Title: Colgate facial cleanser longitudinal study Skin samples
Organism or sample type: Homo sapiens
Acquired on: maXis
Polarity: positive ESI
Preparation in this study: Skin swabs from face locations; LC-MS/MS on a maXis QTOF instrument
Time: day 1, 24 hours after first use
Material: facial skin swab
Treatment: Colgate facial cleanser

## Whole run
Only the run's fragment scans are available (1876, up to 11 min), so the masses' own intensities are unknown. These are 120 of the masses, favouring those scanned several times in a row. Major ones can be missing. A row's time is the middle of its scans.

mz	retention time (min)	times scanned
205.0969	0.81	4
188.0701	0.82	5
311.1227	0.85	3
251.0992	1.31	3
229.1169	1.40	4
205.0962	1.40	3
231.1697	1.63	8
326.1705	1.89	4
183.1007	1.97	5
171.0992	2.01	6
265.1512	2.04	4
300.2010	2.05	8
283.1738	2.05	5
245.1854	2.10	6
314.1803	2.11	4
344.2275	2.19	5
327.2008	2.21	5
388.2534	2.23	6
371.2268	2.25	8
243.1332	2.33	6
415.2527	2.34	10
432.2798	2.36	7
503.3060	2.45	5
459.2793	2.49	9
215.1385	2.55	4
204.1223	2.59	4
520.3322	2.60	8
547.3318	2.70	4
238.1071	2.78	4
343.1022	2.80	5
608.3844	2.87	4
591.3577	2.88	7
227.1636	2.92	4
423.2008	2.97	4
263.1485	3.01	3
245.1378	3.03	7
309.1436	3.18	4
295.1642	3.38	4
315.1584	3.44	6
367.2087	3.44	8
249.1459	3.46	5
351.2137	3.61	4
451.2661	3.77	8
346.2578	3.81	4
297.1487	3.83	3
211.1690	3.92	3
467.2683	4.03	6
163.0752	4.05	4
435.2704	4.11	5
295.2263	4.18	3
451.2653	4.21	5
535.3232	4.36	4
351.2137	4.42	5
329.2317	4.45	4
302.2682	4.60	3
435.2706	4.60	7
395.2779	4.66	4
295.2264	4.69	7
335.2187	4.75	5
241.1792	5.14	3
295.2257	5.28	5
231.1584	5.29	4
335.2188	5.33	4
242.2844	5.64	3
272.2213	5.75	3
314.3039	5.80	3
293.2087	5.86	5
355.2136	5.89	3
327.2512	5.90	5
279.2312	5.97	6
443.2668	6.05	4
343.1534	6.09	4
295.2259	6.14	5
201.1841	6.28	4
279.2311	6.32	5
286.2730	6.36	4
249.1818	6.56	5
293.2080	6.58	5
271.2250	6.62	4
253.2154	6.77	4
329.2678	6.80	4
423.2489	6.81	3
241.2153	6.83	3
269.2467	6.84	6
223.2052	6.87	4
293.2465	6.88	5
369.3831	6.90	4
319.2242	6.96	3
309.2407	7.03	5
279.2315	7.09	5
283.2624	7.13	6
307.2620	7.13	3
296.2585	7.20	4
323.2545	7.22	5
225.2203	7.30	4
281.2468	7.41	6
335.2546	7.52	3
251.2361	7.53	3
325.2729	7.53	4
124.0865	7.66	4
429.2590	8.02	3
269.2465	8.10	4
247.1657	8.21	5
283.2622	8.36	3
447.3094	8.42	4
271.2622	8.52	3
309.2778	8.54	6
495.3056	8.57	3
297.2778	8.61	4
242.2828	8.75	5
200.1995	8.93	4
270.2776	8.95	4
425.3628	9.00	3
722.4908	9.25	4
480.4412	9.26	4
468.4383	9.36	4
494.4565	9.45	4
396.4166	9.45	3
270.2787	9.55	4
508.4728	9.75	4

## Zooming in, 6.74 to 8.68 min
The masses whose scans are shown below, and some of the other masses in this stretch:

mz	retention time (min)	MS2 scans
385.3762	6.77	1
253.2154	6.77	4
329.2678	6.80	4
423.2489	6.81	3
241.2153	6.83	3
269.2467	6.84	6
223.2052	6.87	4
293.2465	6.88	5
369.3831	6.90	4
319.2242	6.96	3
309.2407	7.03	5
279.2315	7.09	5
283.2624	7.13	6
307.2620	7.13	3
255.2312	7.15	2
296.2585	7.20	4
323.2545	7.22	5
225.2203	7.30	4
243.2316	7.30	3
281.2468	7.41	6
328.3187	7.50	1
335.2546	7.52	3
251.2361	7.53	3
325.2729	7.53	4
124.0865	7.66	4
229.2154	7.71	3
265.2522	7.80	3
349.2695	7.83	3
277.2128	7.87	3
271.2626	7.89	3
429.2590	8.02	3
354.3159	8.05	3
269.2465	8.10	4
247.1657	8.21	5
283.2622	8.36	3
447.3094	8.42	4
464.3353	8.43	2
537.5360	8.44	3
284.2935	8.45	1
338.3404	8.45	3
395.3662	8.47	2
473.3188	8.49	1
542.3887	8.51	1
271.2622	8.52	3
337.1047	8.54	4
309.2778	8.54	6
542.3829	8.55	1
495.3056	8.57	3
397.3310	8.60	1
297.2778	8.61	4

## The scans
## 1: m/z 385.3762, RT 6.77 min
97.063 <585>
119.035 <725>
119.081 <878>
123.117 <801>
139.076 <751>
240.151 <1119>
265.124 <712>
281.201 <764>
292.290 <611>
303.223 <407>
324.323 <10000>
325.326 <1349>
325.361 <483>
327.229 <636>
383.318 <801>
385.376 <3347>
Low-mass fragments fit 123.117 C9H15+, 119.081 C4H11N2O2+. Ranked ion formulas (unconfirmed): C23H49N2O2+, score 0.09. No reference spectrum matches.

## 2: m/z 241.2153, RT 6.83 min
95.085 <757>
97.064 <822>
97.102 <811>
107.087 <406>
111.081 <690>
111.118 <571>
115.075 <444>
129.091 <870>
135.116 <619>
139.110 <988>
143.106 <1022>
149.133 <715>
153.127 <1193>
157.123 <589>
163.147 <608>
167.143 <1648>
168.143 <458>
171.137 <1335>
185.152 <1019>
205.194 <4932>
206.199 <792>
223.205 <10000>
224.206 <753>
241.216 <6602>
Likely formula C15H28O2 ([M+H]+, ion C15H29O2+). (p = 0.94).
Assigned peaks:
m/z 95.085 C7H11+
m/z 97.064 C6H9O+
m/z 115.075 C6H11O2+
m/z 129.091 C7H13O2+
m/z 143.106 C8H15O2+
m/z 153.127 C10H17O+
m/z 157.123 C9H17O2+
m/z 163.147 C12H19+
m/z 167.143 C11H19O+
m/z 171.137 C10H19O2+
m/z 185.152 C11H21O2+
m/z 205.194 C15H25+
m/z 223.205 C15H27O+
m/z 241.216 C15H29O2+ precursor

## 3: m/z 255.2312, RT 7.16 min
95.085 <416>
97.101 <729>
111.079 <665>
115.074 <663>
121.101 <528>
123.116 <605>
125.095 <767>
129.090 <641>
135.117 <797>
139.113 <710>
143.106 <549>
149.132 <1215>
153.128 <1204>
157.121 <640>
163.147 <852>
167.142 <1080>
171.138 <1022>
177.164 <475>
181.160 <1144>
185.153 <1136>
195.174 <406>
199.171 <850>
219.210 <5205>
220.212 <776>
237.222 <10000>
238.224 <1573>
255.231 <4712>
Ion formula C16H31O2+; adduct and structure open. (p = 1.00).
Assigned peaks:
m/z 95.085 C7H11+
m/z 97.101 C7H13+
m/z 111.079 C7H11O+
m/z 115.074 C6H11O2+
m/z 121.101 C9H13+
m/z 123.116 C9H15+
m/z 125.095 C8H13O+
m/z 129.090 C7H13O2+
m/z 135.117 C10H15+
m/z 143.106 C8H15O2+
m/z 153.128 C10H17O+
m/z 167.142 C11H19O+
m/z 171.138 C10H19O2+
m/z 177.164 C13H21+
m/z 185.153 C11H21O2+
m/z 195.174 C13H23O+
m/z 219.210 C16H27+
m/z 237.222 C16H29O+
m/z 255.231 C16H31O2+ precursor

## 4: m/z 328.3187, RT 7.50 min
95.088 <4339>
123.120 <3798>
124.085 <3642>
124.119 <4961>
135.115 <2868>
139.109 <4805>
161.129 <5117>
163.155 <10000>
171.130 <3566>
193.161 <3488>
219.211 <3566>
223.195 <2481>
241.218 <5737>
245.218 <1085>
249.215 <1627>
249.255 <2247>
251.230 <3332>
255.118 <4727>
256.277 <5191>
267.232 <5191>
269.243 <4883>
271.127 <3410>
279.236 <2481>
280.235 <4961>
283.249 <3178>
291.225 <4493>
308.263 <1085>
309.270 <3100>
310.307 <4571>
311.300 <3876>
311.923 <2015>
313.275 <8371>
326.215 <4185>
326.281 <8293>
Precursor loses H2O to 310.307. No formula scored well. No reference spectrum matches.

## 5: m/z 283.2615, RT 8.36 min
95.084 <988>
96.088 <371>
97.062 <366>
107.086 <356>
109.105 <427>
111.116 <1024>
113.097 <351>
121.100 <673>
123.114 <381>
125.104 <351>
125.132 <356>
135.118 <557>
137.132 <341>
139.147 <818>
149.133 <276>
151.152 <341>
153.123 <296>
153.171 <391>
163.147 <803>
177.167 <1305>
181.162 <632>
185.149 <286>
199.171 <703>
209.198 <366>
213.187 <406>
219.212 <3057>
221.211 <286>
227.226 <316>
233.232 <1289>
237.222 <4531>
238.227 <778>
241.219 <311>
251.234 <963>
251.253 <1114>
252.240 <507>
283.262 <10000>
Ion formula C18H35O2+; adduct and structure open. A better scan would help confirm this.

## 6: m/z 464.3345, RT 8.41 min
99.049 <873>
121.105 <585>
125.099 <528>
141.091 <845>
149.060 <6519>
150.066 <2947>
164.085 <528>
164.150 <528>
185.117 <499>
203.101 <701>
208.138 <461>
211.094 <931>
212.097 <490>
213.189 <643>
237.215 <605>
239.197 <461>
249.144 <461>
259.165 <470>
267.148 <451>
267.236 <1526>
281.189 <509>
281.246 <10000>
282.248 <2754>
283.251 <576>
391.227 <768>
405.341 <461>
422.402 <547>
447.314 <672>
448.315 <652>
Tentative composition C27H46NO5+. (p = 0.83).
Assigned peaks:
m/z 141.091 C8H13O2+
m/z 149.060 C9H9O2+
m/z 185.117 C10H17O3+
m/z 281.246 C18H33O2+

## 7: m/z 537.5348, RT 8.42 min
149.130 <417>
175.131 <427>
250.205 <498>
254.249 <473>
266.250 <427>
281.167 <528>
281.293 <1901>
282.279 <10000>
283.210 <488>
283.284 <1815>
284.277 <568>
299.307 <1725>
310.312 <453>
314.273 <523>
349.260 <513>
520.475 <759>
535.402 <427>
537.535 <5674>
[M+H]+ of C34H68N2O2; a weak lead is N-[2-(hexadecanoylamino)ethyl]hexadecanamide, CCCCCCCCCCCCCCCC(=O)NCCNC(=O)CCCCCCCCCCCCCCC or something close to it. (p = 0.65). Class: Fatty Acyls.
Assigned peaks:
m/z 281.293 C18H37N2+
m/z 282.279 C18H36NO+
m/z 537.535 C34H69N2O2+ precursor

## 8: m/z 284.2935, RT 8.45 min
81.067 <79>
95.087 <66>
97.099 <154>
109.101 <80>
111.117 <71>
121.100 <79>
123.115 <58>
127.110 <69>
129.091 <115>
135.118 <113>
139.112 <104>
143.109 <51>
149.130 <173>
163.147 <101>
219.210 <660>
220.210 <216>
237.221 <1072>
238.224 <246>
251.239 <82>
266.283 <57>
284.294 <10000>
Tentative composition C18H38NO+. A better scan would help confirm this.

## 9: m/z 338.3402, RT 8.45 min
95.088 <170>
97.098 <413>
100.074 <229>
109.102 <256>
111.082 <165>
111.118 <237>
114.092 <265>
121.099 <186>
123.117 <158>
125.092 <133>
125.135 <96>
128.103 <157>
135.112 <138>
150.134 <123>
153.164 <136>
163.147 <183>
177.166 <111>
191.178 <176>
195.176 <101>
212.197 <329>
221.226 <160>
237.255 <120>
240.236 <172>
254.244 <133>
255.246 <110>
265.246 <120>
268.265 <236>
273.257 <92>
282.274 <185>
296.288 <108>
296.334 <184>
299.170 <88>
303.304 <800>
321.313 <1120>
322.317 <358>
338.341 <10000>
Probably FA 22:1 amide, C22H43NO, as [M+H]+.

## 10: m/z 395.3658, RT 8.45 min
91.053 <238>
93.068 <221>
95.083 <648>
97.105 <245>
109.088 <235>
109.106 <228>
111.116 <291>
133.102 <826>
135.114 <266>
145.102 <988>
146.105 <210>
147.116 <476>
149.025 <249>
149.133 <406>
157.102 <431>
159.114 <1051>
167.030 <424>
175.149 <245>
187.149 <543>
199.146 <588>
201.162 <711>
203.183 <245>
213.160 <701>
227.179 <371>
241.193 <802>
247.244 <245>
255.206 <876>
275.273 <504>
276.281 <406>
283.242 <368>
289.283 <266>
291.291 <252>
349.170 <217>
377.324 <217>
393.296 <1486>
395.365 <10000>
Ion formula C29H47+; adduct and structure open.

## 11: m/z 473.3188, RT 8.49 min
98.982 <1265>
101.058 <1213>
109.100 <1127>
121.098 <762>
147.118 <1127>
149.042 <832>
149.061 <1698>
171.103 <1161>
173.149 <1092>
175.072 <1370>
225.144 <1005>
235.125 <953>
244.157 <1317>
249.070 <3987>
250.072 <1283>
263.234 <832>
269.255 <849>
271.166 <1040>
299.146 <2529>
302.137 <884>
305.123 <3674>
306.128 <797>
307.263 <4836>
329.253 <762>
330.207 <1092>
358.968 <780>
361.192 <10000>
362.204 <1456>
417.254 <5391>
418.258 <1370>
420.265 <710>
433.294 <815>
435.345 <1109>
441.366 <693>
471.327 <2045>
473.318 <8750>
Tentative composition C29H46O3P+. A better scan would help confirm this.

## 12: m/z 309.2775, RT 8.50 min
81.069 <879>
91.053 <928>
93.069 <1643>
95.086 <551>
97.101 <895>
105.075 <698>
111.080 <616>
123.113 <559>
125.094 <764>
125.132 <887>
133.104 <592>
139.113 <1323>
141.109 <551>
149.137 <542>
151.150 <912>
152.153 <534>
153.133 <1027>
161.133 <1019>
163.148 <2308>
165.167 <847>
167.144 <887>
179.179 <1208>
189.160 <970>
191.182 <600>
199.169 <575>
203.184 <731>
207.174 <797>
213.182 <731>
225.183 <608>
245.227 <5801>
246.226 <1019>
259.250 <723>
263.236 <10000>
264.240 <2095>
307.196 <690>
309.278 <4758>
Tentatively the lipid FA 18:2 ethyl ester (C20H36O2, [M+H]+). (p = 0.58).
Assigned peaks:
m/z 81.069 C6H9+
m/z 93.069 C7H9+
m/z 95.086 C7H11+
m/z 97.101 C7H13+
m/z 111.080 C7H11O+
m/z 125.132 C9H17+
m/z 163.148 C12H19+
m/z 179.179 C13H23+
m/z 199.169 C12H23O2+
m/z 207.174 C14H23O+
m/z 245.227 C18H29+
m/z 263.236 C18H31O+
m/z 309.278 C20H37O2+ precursor

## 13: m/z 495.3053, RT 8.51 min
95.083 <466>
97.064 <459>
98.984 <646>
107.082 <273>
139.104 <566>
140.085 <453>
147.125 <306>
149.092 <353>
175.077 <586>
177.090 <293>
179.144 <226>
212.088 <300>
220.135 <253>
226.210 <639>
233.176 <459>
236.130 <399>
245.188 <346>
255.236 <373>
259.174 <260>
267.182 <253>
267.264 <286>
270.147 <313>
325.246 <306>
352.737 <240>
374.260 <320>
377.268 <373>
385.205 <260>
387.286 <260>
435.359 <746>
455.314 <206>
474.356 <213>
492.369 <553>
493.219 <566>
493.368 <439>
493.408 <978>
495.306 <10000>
Tentative composition C24H48O8P+. A better scan would help confirm this.

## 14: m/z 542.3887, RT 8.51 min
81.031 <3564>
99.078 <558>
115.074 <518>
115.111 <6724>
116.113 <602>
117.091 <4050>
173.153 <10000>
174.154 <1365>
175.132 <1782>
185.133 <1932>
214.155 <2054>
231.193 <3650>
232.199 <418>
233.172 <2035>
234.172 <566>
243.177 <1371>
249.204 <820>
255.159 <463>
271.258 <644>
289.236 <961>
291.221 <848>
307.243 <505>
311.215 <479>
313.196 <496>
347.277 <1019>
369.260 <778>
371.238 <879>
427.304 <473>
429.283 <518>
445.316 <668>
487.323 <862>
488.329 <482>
Low-mass fragments fit 173.153 C10H21O2+, 117.091 C6H13O2+. No formula scored well. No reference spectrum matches.

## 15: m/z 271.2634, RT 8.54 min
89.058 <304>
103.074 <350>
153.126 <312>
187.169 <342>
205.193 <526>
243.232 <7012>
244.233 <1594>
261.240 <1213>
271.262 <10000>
Likely formula C17H34O2 ([M+H]+, ion C17H35O2+). (p = 0.94). Class: Fatty Acyls.
Assigned peaks:
m/z 103.074 C5H11O2+
m/z 187.169 C11H23O2+
m/z 243.232 C15H31O2+
m/z 271.262 C17H35O2+ precursor

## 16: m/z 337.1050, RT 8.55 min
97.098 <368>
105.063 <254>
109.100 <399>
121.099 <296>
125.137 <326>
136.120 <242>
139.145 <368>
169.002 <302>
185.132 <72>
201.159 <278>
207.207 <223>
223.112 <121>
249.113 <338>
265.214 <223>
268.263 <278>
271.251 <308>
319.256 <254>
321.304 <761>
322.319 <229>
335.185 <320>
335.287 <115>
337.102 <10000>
Tentative composition C18H18NaO5+. A better scan would help confirm this.

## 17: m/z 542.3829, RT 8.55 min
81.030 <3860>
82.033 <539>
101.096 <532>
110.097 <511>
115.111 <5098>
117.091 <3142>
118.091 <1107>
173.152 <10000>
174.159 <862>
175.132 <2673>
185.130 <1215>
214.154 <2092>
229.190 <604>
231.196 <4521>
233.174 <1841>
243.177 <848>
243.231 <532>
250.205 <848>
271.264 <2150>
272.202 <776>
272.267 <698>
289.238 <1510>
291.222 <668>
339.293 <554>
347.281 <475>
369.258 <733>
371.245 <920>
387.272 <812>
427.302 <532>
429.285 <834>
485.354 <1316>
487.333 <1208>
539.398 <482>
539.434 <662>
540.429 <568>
Low-mass fragments fit 174.159 C8H20N3O+, 117.091 C6H13O2+, 101.096 C6H13O+. No formula scored well. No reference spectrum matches.

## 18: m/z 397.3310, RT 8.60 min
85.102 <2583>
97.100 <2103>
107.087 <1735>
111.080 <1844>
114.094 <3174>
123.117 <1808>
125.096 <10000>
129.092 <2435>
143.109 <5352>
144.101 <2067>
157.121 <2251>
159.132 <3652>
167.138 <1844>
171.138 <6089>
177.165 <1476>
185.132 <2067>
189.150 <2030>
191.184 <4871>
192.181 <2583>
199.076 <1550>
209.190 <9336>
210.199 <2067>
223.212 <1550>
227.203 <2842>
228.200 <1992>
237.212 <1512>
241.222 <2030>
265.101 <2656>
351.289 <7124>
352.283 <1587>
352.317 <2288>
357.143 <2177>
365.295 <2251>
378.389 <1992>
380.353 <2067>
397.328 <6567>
Likely formula C24H44O4 ([M+H]+, ion C24H45O4+).

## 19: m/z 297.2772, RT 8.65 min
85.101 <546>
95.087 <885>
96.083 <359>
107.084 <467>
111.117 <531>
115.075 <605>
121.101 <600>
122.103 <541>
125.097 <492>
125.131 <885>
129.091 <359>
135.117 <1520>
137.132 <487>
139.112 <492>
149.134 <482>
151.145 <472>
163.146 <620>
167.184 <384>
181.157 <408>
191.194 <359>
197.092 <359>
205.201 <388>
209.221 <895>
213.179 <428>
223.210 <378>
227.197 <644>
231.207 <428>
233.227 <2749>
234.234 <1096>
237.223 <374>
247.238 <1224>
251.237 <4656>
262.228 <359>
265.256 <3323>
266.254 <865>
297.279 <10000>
Ion formula C19H37O2+; adduct and structure open. A better scan would help confirm this.

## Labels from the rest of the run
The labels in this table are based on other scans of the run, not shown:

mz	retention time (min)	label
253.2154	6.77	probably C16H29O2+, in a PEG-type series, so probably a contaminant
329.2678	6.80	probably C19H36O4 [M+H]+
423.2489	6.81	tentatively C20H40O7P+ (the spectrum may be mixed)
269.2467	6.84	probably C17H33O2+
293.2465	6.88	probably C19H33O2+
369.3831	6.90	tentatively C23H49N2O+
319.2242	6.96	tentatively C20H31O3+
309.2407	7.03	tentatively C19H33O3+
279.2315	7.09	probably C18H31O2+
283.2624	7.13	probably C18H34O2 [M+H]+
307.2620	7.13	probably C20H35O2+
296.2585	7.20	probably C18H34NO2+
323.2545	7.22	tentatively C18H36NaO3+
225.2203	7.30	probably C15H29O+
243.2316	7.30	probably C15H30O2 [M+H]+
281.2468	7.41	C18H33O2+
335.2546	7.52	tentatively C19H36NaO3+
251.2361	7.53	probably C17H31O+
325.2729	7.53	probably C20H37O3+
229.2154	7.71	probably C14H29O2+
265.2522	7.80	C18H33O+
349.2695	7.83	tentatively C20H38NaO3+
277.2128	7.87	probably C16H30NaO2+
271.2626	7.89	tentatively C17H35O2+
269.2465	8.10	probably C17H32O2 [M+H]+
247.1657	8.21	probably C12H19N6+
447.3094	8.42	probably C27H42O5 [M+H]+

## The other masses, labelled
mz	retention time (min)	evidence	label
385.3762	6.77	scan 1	not assigned
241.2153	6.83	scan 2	probably C15H28O2 [M+H]+
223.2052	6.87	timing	probably [M+H-H2O]+ of the molecule that gives 241.2153 (C15H28O2)
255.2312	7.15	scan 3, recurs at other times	C16H31O2+ (perhaps background, or a peak's tail)
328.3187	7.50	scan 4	not assigned
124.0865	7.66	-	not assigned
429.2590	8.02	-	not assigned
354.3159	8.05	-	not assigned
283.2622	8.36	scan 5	probably C18H35O2+
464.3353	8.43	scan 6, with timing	probably [M+NH4]+ of the molecule that gives 447.3094 (C27H42O5)
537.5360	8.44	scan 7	tentatively N-[2-(hexadecanoylamino)ethyl]hexadecanamide or an isomer, C34H68N2O2 [M+H]+, usually a lab contaminant
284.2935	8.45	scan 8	tentatively C18H38NO+
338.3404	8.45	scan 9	likely FA 22:1 amide, C22H43NO [M+H]+, usually a lab contaminant
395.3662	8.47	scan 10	probably C29H47+
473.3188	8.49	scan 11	tentatively C29H46O3P+
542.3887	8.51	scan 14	not assigned
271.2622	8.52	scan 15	probably C17H34O2 [M+H]+
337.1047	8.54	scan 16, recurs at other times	tentatively C18H18NaO5+ (perhaps background, or a peak's tail)
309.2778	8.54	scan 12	tentatively FA 18:2 ethyl ester, C20H36O2 [M+H]+
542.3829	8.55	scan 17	not assigned
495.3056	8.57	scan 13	tentatively C24H48O8P+
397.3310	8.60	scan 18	probably C24H44O4 [M+H]+
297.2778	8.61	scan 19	probably C19H37O2+

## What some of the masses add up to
- At 6.83 min, 2 masses probably come from one molecule, C15H28O2: 241.2153 [M+H]+ and 223.2052 [M+H-H2O]+.
- At 8.42 min, 2 masses probably come from one molecule, C27H42O5: 447.3094 [M+H]+ and 464.3353 [M+NH4]+.